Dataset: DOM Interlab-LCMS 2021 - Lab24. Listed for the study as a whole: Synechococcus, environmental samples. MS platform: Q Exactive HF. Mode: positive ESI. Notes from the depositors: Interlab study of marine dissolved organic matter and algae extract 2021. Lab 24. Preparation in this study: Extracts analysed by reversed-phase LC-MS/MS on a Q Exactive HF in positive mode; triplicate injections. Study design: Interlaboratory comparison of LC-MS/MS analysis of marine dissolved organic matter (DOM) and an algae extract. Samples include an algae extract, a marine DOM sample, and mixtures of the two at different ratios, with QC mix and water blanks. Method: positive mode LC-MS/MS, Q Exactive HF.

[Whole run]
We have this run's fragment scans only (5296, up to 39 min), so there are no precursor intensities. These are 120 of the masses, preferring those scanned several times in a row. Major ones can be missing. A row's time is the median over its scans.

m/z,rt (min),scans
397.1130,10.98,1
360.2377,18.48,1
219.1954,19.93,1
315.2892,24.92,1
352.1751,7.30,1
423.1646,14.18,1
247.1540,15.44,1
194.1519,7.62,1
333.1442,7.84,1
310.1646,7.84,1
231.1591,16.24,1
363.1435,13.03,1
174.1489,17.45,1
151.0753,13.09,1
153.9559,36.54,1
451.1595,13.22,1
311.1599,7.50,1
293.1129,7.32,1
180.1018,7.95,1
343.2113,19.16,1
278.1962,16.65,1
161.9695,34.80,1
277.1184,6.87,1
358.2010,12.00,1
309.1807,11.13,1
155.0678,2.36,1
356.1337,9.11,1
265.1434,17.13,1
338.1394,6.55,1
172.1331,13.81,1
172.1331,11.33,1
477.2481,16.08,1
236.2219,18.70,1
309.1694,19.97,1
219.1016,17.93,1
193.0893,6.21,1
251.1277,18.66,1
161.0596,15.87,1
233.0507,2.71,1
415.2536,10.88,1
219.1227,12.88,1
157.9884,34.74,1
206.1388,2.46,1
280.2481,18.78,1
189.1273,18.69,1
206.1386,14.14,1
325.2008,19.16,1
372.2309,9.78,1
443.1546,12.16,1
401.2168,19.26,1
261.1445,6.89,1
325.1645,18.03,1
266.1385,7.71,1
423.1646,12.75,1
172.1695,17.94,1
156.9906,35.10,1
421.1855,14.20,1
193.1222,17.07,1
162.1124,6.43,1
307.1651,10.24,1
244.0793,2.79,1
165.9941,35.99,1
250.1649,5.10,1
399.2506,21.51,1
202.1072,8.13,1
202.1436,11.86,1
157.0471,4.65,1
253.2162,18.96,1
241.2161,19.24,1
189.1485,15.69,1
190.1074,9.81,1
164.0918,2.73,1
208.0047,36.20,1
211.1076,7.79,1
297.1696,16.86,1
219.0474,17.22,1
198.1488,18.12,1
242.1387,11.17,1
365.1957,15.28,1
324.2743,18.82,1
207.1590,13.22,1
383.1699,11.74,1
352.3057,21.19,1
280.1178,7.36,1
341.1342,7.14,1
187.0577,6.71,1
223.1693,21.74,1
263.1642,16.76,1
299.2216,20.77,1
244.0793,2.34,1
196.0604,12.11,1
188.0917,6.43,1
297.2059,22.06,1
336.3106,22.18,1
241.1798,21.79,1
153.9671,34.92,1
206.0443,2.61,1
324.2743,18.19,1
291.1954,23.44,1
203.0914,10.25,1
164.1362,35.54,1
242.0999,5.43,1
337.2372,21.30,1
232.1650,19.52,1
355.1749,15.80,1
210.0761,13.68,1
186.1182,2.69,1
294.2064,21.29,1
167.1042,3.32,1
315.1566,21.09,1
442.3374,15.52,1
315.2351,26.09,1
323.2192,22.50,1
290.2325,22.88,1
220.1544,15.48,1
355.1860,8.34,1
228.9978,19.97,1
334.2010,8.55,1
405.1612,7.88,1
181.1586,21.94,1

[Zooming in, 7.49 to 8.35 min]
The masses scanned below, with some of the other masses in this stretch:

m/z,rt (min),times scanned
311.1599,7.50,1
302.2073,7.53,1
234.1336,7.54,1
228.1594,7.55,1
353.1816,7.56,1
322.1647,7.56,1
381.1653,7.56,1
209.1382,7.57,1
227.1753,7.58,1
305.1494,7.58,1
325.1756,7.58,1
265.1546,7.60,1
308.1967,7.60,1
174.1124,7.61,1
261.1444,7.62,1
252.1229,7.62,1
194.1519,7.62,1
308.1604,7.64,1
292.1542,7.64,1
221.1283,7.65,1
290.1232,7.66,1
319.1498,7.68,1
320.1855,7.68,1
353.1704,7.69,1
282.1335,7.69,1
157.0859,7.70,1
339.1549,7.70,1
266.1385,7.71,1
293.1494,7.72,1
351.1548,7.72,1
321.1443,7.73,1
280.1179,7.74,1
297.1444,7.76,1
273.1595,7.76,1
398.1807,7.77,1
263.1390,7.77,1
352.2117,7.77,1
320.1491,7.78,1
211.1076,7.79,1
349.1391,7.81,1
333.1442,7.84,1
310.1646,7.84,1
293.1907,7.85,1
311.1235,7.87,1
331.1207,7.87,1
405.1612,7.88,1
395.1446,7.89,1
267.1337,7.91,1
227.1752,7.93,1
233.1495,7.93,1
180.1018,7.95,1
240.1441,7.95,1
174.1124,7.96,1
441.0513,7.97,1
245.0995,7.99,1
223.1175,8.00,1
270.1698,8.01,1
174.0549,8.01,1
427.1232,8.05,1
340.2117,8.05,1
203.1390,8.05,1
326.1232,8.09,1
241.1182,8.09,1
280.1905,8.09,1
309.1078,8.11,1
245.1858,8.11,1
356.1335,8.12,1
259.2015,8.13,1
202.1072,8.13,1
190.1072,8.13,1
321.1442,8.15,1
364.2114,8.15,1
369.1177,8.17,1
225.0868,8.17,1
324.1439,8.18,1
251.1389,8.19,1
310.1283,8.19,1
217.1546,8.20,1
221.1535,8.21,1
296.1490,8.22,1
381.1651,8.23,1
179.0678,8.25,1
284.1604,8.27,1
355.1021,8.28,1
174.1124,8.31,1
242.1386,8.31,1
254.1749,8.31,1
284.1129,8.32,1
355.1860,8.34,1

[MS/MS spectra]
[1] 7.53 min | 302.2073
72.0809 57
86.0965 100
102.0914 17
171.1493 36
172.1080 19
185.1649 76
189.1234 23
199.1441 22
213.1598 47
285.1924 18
C14H28N3O4+; most likely C14H27N3O4 as [M+H]+. No structure assigned.
Candidates for C14H27N3O4 [M+H]+, with the chance of each: Leu-Val-Ala, CC(C)CC(N)C(=O)NC(C(=O)NC(C)C(=O)O)C(C)C 7% | Ile-Val-Ala, CCC(C)C(N)C(=O)NC(C(=O)NC(C)C(=O)O)C(C)C 4% | Val-Leu-Ala, CC(C)CC(NC(=O)C(N)C(C)C)C(=O)NC(C)C(=O)O 3% | other 86%
Annotated peaks: 72.0809 = C4H10N+ | 86.0965 = C5H12N+ | 102.0914 = C5H12NO+ | 171.1493 = C9H19N2O+ (C5H9NO3 lost) | 172.1080 = C7H14N3O2+ (C7H14O2 lost) | 185.1649 = C10H21N2O+ (C4H7NO3 lost) | 189.1234 = C8H17N2O3+ (C6H11NO lost) | 199.1441 = C10H19N2O2+ (C4H9NO2 lost) | 213.1598 = C11H21N2O2+ (C3H7NO2 lost)

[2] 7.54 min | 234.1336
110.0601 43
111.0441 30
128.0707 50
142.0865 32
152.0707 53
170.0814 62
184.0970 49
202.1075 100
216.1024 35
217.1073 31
C10H20NO5+; most likely C10H19NO5 as [M+H]+. No structure assigned.
Annotated peaks: 110.0601 = C6H8NO+ | 111.0441 = C6H7O2+ | 128.0707 = C6H10NO2+ (C4H10O3 lost) | 142.0865 = C7H12NO2+ (C3H8O3 lost) | 152.0707 = C8H10NO2+ | 170.0814 = C8H12NO3+ | 184.0970 = C9H14NO3+ | 202.1075 = C9H16NO4+ (CH4O lost) | 217.1073 = C10H17O5+ (NH3 lost)

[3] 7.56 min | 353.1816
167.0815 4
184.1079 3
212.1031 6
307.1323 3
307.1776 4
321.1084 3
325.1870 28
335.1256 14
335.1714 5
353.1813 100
Best ion formula, uncertain: C16H25N4O5+.
Annotated peaks: 167.0815 = C8H11N2O2+ (C8H14N2O3 lost) | 184.1079 = C8H14N3O2+ (C8H11NO3 lost) | 212.1031 = C9H14N3O3+ (C7H11NO2 lost) | 325.1870 = C15H25N4O4+ (CO lost) | 335.1714 = C16H23N4O4+ (H2O lost) | 353.1813 = precursor

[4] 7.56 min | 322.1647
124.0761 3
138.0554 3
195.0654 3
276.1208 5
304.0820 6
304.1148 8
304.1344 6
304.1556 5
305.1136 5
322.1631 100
Losses from the precursor: H2O to 304.1556. Low-mass fragments fit 138.0554 C7H8NO2+, 124.0761 C7H10NO+. No confident formula. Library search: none.

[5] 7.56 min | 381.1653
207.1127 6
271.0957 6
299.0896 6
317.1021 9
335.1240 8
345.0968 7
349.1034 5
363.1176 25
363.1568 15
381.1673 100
Best ion formula, uncertain: C18H25N2O7+. This ion alone may not settle the call.

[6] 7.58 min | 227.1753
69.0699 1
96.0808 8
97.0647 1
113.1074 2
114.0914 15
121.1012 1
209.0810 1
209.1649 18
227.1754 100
The ion is C12H23N2O2+.
Annotated peaks: 69.0699 = C5H9+ (C7H14N2O2 lost) | 96.0808 = C6H10N+ (C6H13NO2 lost) | 113.1074 = C6H13N2+ (C6H10O2 lost) | 114.0914 = C6H12NO+ (C6H11NO lost) | 209.1649 = C12H21N2O+ (H2O lost) | 227.1754 = precursor

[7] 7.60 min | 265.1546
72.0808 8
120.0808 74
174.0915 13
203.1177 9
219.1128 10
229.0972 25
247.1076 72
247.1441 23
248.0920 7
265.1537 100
C14H21N2O3+; most likely C14H20N2O3 as [M+H]+. No structure assigned.
Annotated peaks: 72.0808 = C4H10N+ (C10H11NO3 lost) | 120.0808 = C8H10N+ (C6H11NO3 lost) | 174.0915 = C11H12NO+ (C3H9NO2 lost) | 203.1177 = C12H15N2O+ (C2H6O2 lost) | 219.1128 = C12H15N2O2+ (C2H6O lost) | 247.1441 = C14H19N2O2+ (H2O lost) | 265.1537 = precursor

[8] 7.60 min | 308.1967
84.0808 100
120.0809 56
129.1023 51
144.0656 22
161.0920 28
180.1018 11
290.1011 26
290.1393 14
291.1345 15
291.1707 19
C16H26N3O3+; most likely C16H25N3O3 as [M+H]+. No structure assigned.
Candidates for C16H25N3O3 [M+H]+, with the chance of each: COC(=O)C(Cc1ccccc1)NC(=O)C(N)CCCCN 44% | 2-[[(2R)-2,6-diaminohexanoyl]amino]-4-phenylbutanoic acid, NCCCCC(N)C(=O)NC(CCc1ccccc1)C(=O)O 3% | other 53%
Annotated peaks: 84.0808 = C5H10N+ | 120.0809 = C8H10N+ (C8H16N2O3 lost) | 129.1023 = C6H13N2O+ (C10H13NO2 lost) | 144.0656 = C6H10NO3+ (C10H16N2 lost) | 161.0920 = C6H13N2O3+ (C10H13N lost) | 180.1018 = C10H14NO2+ (C6H12N2O lost) | 291.1707 = C16H23N2O3+ (NH3 lost)

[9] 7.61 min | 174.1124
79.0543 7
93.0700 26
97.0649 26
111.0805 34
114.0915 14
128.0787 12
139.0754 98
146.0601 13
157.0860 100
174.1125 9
The ion is C8H16NO3+.
Annotated peaks: 79.0543 = C6H7+ | 93.0700 = C7H9+ | 97.0649 = C6H9O+ (C2H7NO2 lost) | 111.0805 = C7H11O+ (CH5NO2 lost) | 139.0754 = C8H11O2+ (H2O + NH3 lost) | 157.0860 = C8H13O3+ (NH3 lost) | 174.1125 = precursor

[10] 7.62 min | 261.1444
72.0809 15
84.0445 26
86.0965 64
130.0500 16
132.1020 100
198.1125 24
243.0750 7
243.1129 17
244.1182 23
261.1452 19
C11H21N2O5+; most likely C11H20N2O5 as [M+H]+. No structure assigned.
Annotated peaks: 72.0809 = C4H10N+ (C7H11NO5 lost) | 84.0445 = C4H6NO+ (C7H15NO4 lost) | 86.0965 = C5H12N+ (C6H9NO5 lost) | 130.0500 = C5H8NO3+ (C6H13NO2 lost) | 132.1020 = C6H14NO2+ (C5H7NO3 lost) | 198.1125 = C10H16NO3+ (CH5NO2 lost) | 244.1182 = C11H18NO5+ (NH3 lost) | 261.1452 = precursor

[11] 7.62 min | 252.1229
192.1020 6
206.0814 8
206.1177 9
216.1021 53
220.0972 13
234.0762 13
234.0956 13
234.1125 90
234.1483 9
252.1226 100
C13H18NO4+; most likely C13H17NO4 as [M+H]+. No structure assigned.
Annotated peaks: 192.1020 = C11H14NO2+ (C2H4O2 lost) | 206.0814 = C11H12NO3+ (C2H6O lost) | 206.1177 = C12H16NO2+ (CH2O2 lost) | 216.1021 = C13H14NO2+ (2 H2O lost) | 220.0972 = C12H14NO3+ (CH4O lost) | 234.1125 = C13H16NO3+ (H2O lost) | 252.1226 = precursor

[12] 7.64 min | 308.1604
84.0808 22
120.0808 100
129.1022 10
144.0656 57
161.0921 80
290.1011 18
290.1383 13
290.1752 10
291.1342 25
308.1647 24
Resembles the [M+H]+ spectrum of Phe-Gln (NC(=O)CCC(NC(=O)C(N)Cc1ccccc1)C(=O)O, m/z 294.1448); the precursor differs by +CH2. (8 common, 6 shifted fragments) Formula C15H21N3O4, [M+H]+. The formula is firmer than the structure.
Annotated peaks: 84.0808 = C5H10N+ | 120.0808 = C8H10N+ (C7H12N2O4 lost) | 129.1022 = C6H13N2O+ (C9H9NO3 lost) | 144.0656 = C6H10NO3+ (C9H12N2O lost) | 161.0921 = C6H13N2O3+ (C9H9NO lost) | 291.1342 = C15H19N2O4+ (NH3 lost)

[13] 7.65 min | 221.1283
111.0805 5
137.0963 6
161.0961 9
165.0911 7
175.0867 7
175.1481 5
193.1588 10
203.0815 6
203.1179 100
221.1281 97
C12H17N2O2+; most likely C12H16N2O2 as [M+H]+. No structure assigned.
Annotated peaks: 111.0805 = C7H11O+ (C5H6N2O lost) | 137.0963 = C9H13O+ (C3H4N2O lost) | 161.0961 = C11H13O+ (CH4N2O lost) | 165.0911 = C10H13O2+ (C2H4N2 lost) | 175.0867 = C10H11N2O+ (C2H6O lost) | 203.1179 = C12H15N2O+ (H2O lost) | 221.1281 = precursor

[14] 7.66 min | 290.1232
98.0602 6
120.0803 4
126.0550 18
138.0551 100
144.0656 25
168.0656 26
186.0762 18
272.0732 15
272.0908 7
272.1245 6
The ion is C12H20NO7+.
Annotated peaks: 98.0602 = C5H8NO+ (C7H12O6 lost) | 126.0550 = C6H8NO2+ (C6H12O5 lost) | 138.0551 = C7H8NO2+ (C5H12O5 lost) | 144.0656 = C6H10NO3+ (C6H10O4 lost) | 168.0656 = C8H10NO3+ (C4H10O4 lost) | 186.0762 = C8H12NO4+ (C4H8O3 lost)

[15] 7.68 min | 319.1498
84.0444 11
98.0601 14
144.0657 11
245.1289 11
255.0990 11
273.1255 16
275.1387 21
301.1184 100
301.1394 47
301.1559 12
The ion is C13H23N2O7+. A better scan would help confirm this.

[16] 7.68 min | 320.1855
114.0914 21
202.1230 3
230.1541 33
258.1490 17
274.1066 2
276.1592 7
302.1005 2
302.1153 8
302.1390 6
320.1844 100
The ion is C18H26NO4+.
Annotated peaks: 114.0914 = C6H12NO+ | 202.1230 = C13H16NO+ (C5H10O3 lost) | 230.1541 = C15H20NO+ (C3H6O3 lost) | 258.1490 = C16H20NO2+ (C2H6O2 lost) | 276.1592 = C16H22NO3+ (C2H4O lost) | 320.1844 = precursor

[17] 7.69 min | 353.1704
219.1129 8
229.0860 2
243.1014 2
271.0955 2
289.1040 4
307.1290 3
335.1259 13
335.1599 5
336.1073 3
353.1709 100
Losses from the precursor: H2O to 335.1599, C2H6O to 307.1290. No confident formula. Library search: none.

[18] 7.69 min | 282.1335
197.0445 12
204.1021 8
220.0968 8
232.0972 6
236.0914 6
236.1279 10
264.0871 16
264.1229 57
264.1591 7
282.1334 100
C14H20NO5+; most likely C14H19NO5 as [M+H]+. No structure assigned.
Annotated peaks: 197.0445 = C9H9O5+ (C5H11N lost) | 204.1021 = C12H14NO2+ (C2H6O3 lost) | 220.0968 = C12H14NO3+ (C2H6O2 lost) | 232.0972 = C13H14NO3+ | 236.0914 = C12H14NO4+ (C2H6O lost) | 236.1279 = C13H18NO3+ (CH2O2 lost) | 264.1229 = C14H18NO4+ (H2O lost) | 282.1334 = precursor

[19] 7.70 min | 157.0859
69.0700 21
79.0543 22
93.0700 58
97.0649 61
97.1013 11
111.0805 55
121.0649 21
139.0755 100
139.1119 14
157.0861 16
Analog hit: Terrein | CC=CC1=CC(=O)C(O)C1O | [M+H]+ | delta +2.0157 | +H2. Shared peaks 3, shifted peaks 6. Likely C8H12O3, observed as [M+H]+. The link is tentative.
Annotated peaks: 79.0543 = C6H7+ (C2H6O3 lost) | 93.0700 = C7H9+ (CH2O2 + H2O lost) | 97.0649 = C6H9O+ (C2H4O2 lost) | 111.0805 = C7H11O+ (CH2O2 lost) | 121.0649 = C8H9O+ (2 H2O lost) | 139.0755 = C8H11O2+ (H2O lost) | 157.0861 = precursor

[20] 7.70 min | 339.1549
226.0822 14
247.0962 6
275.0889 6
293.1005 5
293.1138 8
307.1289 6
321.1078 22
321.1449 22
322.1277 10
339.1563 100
The ion is C16H23N2O6+. This ion alone may not settle the call.
Annotated peaks: 247.0962 = C14H15O4+ (C2H8N2O2 lost) | 293.1138 = C14H17N2O5+ (C2H6O lost) | 307.1289 = C15H19N2O5+ (CH4O lost) | 321.1449 = C16H21N2O5+ (H2O lost) | 322.1277 = C16H20NO6+ (NH3 lost) | 339.1563 = precursor

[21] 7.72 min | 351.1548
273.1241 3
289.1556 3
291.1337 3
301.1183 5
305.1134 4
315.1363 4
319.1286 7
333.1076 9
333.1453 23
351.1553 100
The ion is C17H23N2O6+.
Annotated peaks: 273.1241 = C15H17N2O3+ (C2H6O3 lost) | 289.1556 = C16H21N2O3+ (CH2O3 lost) | 291.1337 = C15H19N2O4+ (C2H4O2 lost) | 301.1183 = C16H17N2O4+ | 305.1134 = C15H17N2O5+ (C2H6O lost) | 319.1286 = C16H19N2O5+ (CH4O lost) | 333.1453 = C17H21N2O5+ (H2O lost) | 351.1553 = precursor

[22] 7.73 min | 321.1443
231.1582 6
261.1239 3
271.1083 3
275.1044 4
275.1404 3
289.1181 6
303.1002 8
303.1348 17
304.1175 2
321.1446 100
The ion is C16H21N2O5+. A better scan would help confirm this.
Annotated peaks: 261.1239 = C14H17N2O3+ (C2H4O2 lost) | 271.1083 = C15H15N2O3+ | 289.1181 = C15H17N2O4+ (CH4O lost) | 303.1348 = C16H19N2O4+ (H2O lost) | 304.1175 = C16H18NO5+ (NH3 lost) | 321.1446 = precursor

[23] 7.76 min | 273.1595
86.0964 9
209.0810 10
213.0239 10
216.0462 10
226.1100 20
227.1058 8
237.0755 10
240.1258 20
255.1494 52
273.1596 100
Best ion formula, uncertain: C16H21N2O2+.
Annotated peaks: 86.0964 = C5H12N+ (C11H9NO2 lost) | 226.1100 = C14H14N2O+• | 227.1058 = C15H15O2+ (CH6N2 lost) | 240.1258 = C15H16N2O+• | 255.1494 = C16H19N2O+ (H2O lost) | 273.1596 = precursor

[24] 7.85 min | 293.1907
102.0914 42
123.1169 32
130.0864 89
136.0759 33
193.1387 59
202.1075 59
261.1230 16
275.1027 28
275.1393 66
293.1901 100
Low-mass fragments fit 130.0864 C6H12NO2+, 123.1169 C9H15+, 102.0914 C5H12NO+. No confident formula. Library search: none.

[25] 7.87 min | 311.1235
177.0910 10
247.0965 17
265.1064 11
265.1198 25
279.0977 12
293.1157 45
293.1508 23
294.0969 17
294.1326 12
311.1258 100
Best ion formula, uncertain: C14H19N2O6+.
Annotated peaks: 177.0910 = C11H13O2+ (C3H6N2O4 lost) | 279.0977 = C13H15N2O5+ (CH4O lost) | 294.0969 = C14H16NO6+ (NH3 lost) | 311.1258 = precursor

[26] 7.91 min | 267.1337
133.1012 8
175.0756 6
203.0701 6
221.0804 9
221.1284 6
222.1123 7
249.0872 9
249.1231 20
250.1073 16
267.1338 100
Best ion formula, uncertain: C13H19N2O4+.
Annotated peaks: 133.1012 = C10H13+ (C3H6N2O4 lost) | 175.0756 = C11H11O2+ (C2H8N2O2 lost) | 203.0701 = C12H11O3+ | 221.0804 = C12H13O4+ (CH6N2 lost) | 221.1284 = C12H17N2O2+ (CH2O2 lost) | 222.1123 = C12H16NO3+ (CH3NO lost) | 249.1231 = C13H17N2O3+ (H2O lost) | 250.1073 = C13H16NO4+ (NH3 lost) | 267.1338 = precursor

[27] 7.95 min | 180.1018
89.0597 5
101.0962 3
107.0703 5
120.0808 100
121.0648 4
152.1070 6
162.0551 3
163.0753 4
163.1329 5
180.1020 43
Tentatively Methyl l-phenylalaninate, COC(=O)C(N)Cc1ccccc1 or a related isomer (C10H13NO2, [M+H]+).
Candidates for C10H13NO2 [M+H]+, with the chance of each: Methyl l-phenylalaninate, COC(=O)C(N)Cc1ccccc1 31% | other 69%
Annotated peaks: 120.0808 = C8H10N+ (C2H4O2 lost) | 121.0648 = C8H9O+ (C2H5NO lost) | 152.1070 = C9H14NO+ (CO lost) | 180.1020 = precursor

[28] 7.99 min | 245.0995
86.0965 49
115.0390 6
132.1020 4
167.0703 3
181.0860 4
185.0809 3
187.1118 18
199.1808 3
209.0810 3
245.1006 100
Low-mass fragments fit 86.0965 C5H12N+. Possible markers: 86.0965 (leucine or isoleucine immonium). No confident formula. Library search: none.

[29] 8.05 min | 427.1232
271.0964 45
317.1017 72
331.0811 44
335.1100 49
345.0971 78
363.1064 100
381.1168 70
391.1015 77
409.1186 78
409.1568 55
C19H23O11+; most likely C19H22O11 as [M+H]+. No structure assigned.
Annotated peaks: 271.0964 = C16H15O4+ (C3H8O7 lost) | 317.1017 = C17H17O6+ (C2H6O5 lost) | 331.0811 = C17H15O7+ | 345.0971 = C18H17O7+ | 391.1015 = C19H19O9+ (2 H2O lost)

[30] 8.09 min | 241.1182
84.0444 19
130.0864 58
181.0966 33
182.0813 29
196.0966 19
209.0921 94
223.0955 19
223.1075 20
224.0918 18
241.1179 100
C11H17N2O4+; most likely C11H16N2O4 as [M+H]+. No structure assigned.
Annotated peaks: 84.0444 = C4H6NO+ (C7H11NO3 lost) | 130.0864 = C6H12NO2+ (C5H5NO2 lost) | 181.0966 = C9H13N2O2+ (C2H4O2 lost) | 182.0813 = C9H12NO3+ (C2H5NO lost) | 196.0966 = C10H14NO3+ (CH3NO lost) | 209.0921 = C10H13N2O3+ (CH4O lost) | 223.1075 = C11H15N2O3+ (H2O lost) | 224.0918 = C11H14NO4+ (NH3 lost) | 241.1179 = precursor

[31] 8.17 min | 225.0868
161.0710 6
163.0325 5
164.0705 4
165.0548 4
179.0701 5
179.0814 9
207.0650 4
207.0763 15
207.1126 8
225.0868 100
C10H13N2O4+; most likely C10H12N2O4 as [M+H]+. No structure assigned.
Annotated peaks: 161.0710 = C9H9N2O+ (CH2O2 + H2O lost) | 164.0705 = C9H10NO2+ (CH3NO2 lost) | 165.0548 = C9H9O3+ (CH4N2O lost) | 179.0814 = C9H11N2O2+ (CH2O2 lost) | 207.0763 = C10H11N2O3+ (H2O lost) | 225.0868 = precursor

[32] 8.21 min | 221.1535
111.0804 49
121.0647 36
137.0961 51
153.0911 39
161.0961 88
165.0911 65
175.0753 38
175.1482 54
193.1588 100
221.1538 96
C14H21O2+; most likely C14H20O2 as [M+H]+. No structure assigned.
Candidates for C14H20O2 [M+H]+, with the chance of each: 2,6-Di-tert-butyl-1,4-benzoquinone, CC(C)(C)C1=CC(=O)C=C(C(C)(C)C)C1=O 9% | 3,5-Di-tert-butyl-o-benzoquinone, CC(C)(C)C1=CC(=O)C(=O)C(C(C)(C)C)=C1 4% | CC(C)(C)C1=CC(=O)C(C(C)(C)C)=CC1=O 4% | other 83%
Annotated peaks: 111.0804 = C7H11O+ (C7H10O lost) | 121.0647 = C8H9O+ (C6H12O lost) | 137.0961 = C9H13O+ (C5H8O lost) | 153.0911 = C9H13O2+ (C5H8 lost) | 161.0961 = C11H13O+ (C3H8O lost) | 165.0911 = C10H13O2+ (C4H8 lost) | 175.1482 = C13H19+ (CH2O2 lost) | 193.1588 = C13H21O+ (CO lost) | 221.1538 = precursor

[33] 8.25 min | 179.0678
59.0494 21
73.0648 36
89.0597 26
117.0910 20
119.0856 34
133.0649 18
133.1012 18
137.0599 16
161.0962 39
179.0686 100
The ion is C8H12NaO3+. This ion alone may not settle the call.

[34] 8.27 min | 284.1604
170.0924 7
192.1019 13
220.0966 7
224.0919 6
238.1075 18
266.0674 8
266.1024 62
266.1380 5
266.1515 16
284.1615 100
Low-mass fragments fit 170.0924 C7H12N3O2+. No confident formula. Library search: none.

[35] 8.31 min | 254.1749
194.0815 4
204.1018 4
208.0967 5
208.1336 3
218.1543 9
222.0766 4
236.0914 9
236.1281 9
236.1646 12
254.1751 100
The ion is C14H24NO3+. This ion alone may not settle the call.

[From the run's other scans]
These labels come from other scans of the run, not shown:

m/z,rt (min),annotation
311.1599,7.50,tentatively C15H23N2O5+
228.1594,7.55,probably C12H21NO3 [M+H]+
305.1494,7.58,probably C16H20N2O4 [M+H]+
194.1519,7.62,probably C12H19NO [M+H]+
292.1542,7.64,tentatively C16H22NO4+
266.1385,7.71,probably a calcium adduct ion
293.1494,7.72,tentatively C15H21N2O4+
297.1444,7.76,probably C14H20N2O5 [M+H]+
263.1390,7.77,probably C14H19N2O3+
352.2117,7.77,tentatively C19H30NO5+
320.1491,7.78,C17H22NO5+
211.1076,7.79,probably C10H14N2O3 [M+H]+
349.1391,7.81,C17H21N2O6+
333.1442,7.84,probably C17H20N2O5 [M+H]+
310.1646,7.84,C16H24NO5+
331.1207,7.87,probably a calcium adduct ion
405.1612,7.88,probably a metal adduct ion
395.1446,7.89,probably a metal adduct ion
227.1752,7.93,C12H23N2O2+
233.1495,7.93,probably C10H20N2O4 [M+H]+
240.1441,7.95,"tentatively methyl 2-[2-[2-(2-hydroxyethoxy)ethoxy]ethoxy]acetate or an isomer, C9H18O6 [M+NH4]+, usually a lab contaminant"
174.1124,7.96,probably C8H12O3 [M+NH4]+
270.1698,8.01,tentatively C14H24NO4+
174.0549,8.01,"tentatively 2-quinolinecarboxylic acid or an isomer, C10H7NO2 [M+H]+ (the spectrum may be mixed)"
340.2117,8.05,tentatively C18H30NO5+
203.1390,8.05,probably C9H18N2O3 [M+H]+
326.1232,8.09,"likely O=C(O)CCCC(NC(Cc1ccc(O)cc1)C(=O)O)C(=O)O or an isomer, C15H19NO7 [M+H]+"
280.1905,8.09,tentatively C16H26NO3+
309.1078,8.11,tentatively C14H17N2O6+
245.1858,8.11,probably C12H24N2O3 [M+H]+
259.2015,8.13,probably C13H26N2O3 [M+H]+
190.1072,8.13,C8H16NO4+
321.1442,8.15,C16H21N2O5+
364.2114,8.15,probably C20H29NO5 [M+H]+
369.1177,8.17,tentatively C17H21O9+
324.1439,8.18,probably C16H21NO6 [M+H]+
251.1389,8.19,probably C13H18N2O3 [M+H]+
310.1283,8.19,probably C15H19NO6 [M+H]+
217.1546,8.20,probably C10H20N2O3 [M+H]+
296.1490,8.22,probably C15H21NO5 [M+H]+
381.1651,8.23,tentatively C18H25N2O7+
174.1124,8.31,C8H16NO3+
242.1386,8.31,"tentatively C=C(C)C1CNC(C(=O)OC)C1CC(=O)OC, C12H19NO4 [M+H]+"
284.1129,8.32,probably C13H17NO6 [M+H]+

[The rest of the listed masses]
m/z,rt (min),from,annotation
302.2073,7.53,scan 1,probably C14H27N3O4 [M+H]+
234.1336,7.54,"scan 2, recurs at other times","probably C10H19NO5 [M+H]+ (perhaps background, or a peak's tail)"
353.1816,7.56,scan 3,tentatively C16H25N4O5+
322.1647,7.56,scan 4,unknown
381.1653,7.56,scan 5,tentatively C18H25N2O7+
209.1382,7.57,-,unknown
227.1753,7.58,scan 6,C12H23N2O2+
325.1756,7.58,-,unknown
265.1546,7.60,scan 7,probably C14H20N2O3 [M+H]+
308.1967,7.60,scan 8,probably C16H25N3O3 [M+H]+
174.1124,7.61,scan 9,C8H16NO3+
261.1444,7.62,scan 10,probably C11H20N2O5 [M+H]+
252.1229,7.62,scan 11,probably C13H17NO4 [M+H]+
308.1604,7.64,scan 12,probably C15H21N3O4 [M+H]+
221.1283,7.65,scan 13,probably C12H16N2O2 [M+H]+
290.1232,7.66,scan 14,C12H20NO7+
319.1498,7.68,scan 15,probably C13H23N2O7+
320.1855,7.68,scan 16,C18H26NO4+
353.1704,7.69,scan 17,unknown
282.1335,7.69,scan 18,probably C14H19NO5 [M+H]+
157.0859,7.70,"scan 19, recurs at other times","probably C8H12O3 [M+H]+ (perhaps background, or a peak's tail)"
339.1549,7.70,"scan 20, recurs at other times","probably C16H23N2O6+ (perhaps background, or a peak's tail)"
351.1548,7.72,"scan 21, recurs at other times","C17H23N2O6+ (perhaps background, or a peak's tail)"
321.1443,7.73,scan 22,probably C16H21N2O5+
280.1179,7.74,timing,probably [M+H-NH3]+ of the molecule that gives 297.1444 (C14H20N2O5)
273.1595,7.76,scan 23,tentatively C16H21N2O2+
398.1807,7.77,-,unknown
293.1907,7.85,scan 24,unknown
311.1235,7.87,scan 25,tentatively C14H19N2O6+
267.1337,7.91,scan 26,tentatively C13H19N2O4+
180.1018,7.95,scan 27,"tentatively Methyl l-phenylalaninate or an isomer, C10H13NO2 [M+H]+"
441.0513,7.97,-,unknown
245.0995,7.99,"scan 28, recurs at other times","unknown (perhaps background, or a peak's tail)"
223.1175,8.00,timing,"probably [M+H]+ of the molecule that gives 240.1441 (C9H18O6), usually a lab contaminant"
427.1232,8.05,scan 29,probably C19H22O11 [M+H]+
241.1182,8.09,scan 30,probably C11H16N2O4 [M+H]+
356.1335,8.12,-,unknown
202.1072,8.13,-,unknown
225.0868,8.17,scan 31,probably C10H12N2O4 [M+H]+
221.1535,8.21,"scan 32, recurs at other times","probably C14H20O2 [M+H]+ (perhaps background, or a peak's tail)"
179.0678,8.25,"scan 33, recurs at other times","probably C8H12NaO3+ (perhaps background, or a peak's tail)"
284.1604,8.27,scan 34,unknown
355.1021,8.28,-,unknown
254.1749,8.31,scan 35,probably C14H24NO3+
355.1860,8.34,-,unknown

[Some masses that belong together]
- At 7.76 min, 2 masses probably come from one molecule, C14H20N2O5: 297.1444 [M+H]+ and 280.1179 [M+H-NH3]+.
- At 7.95 min, 2 masses probably come from one molecule, tentatively methyl 2-[2-[2-(2-hydroxyethoxy)ethoxy]ethoxy]acetate or an isomer (C9H18O6), usually a lab contaminant: 240.1441 [M+NH4]+ and 223.1175 [M+H]+.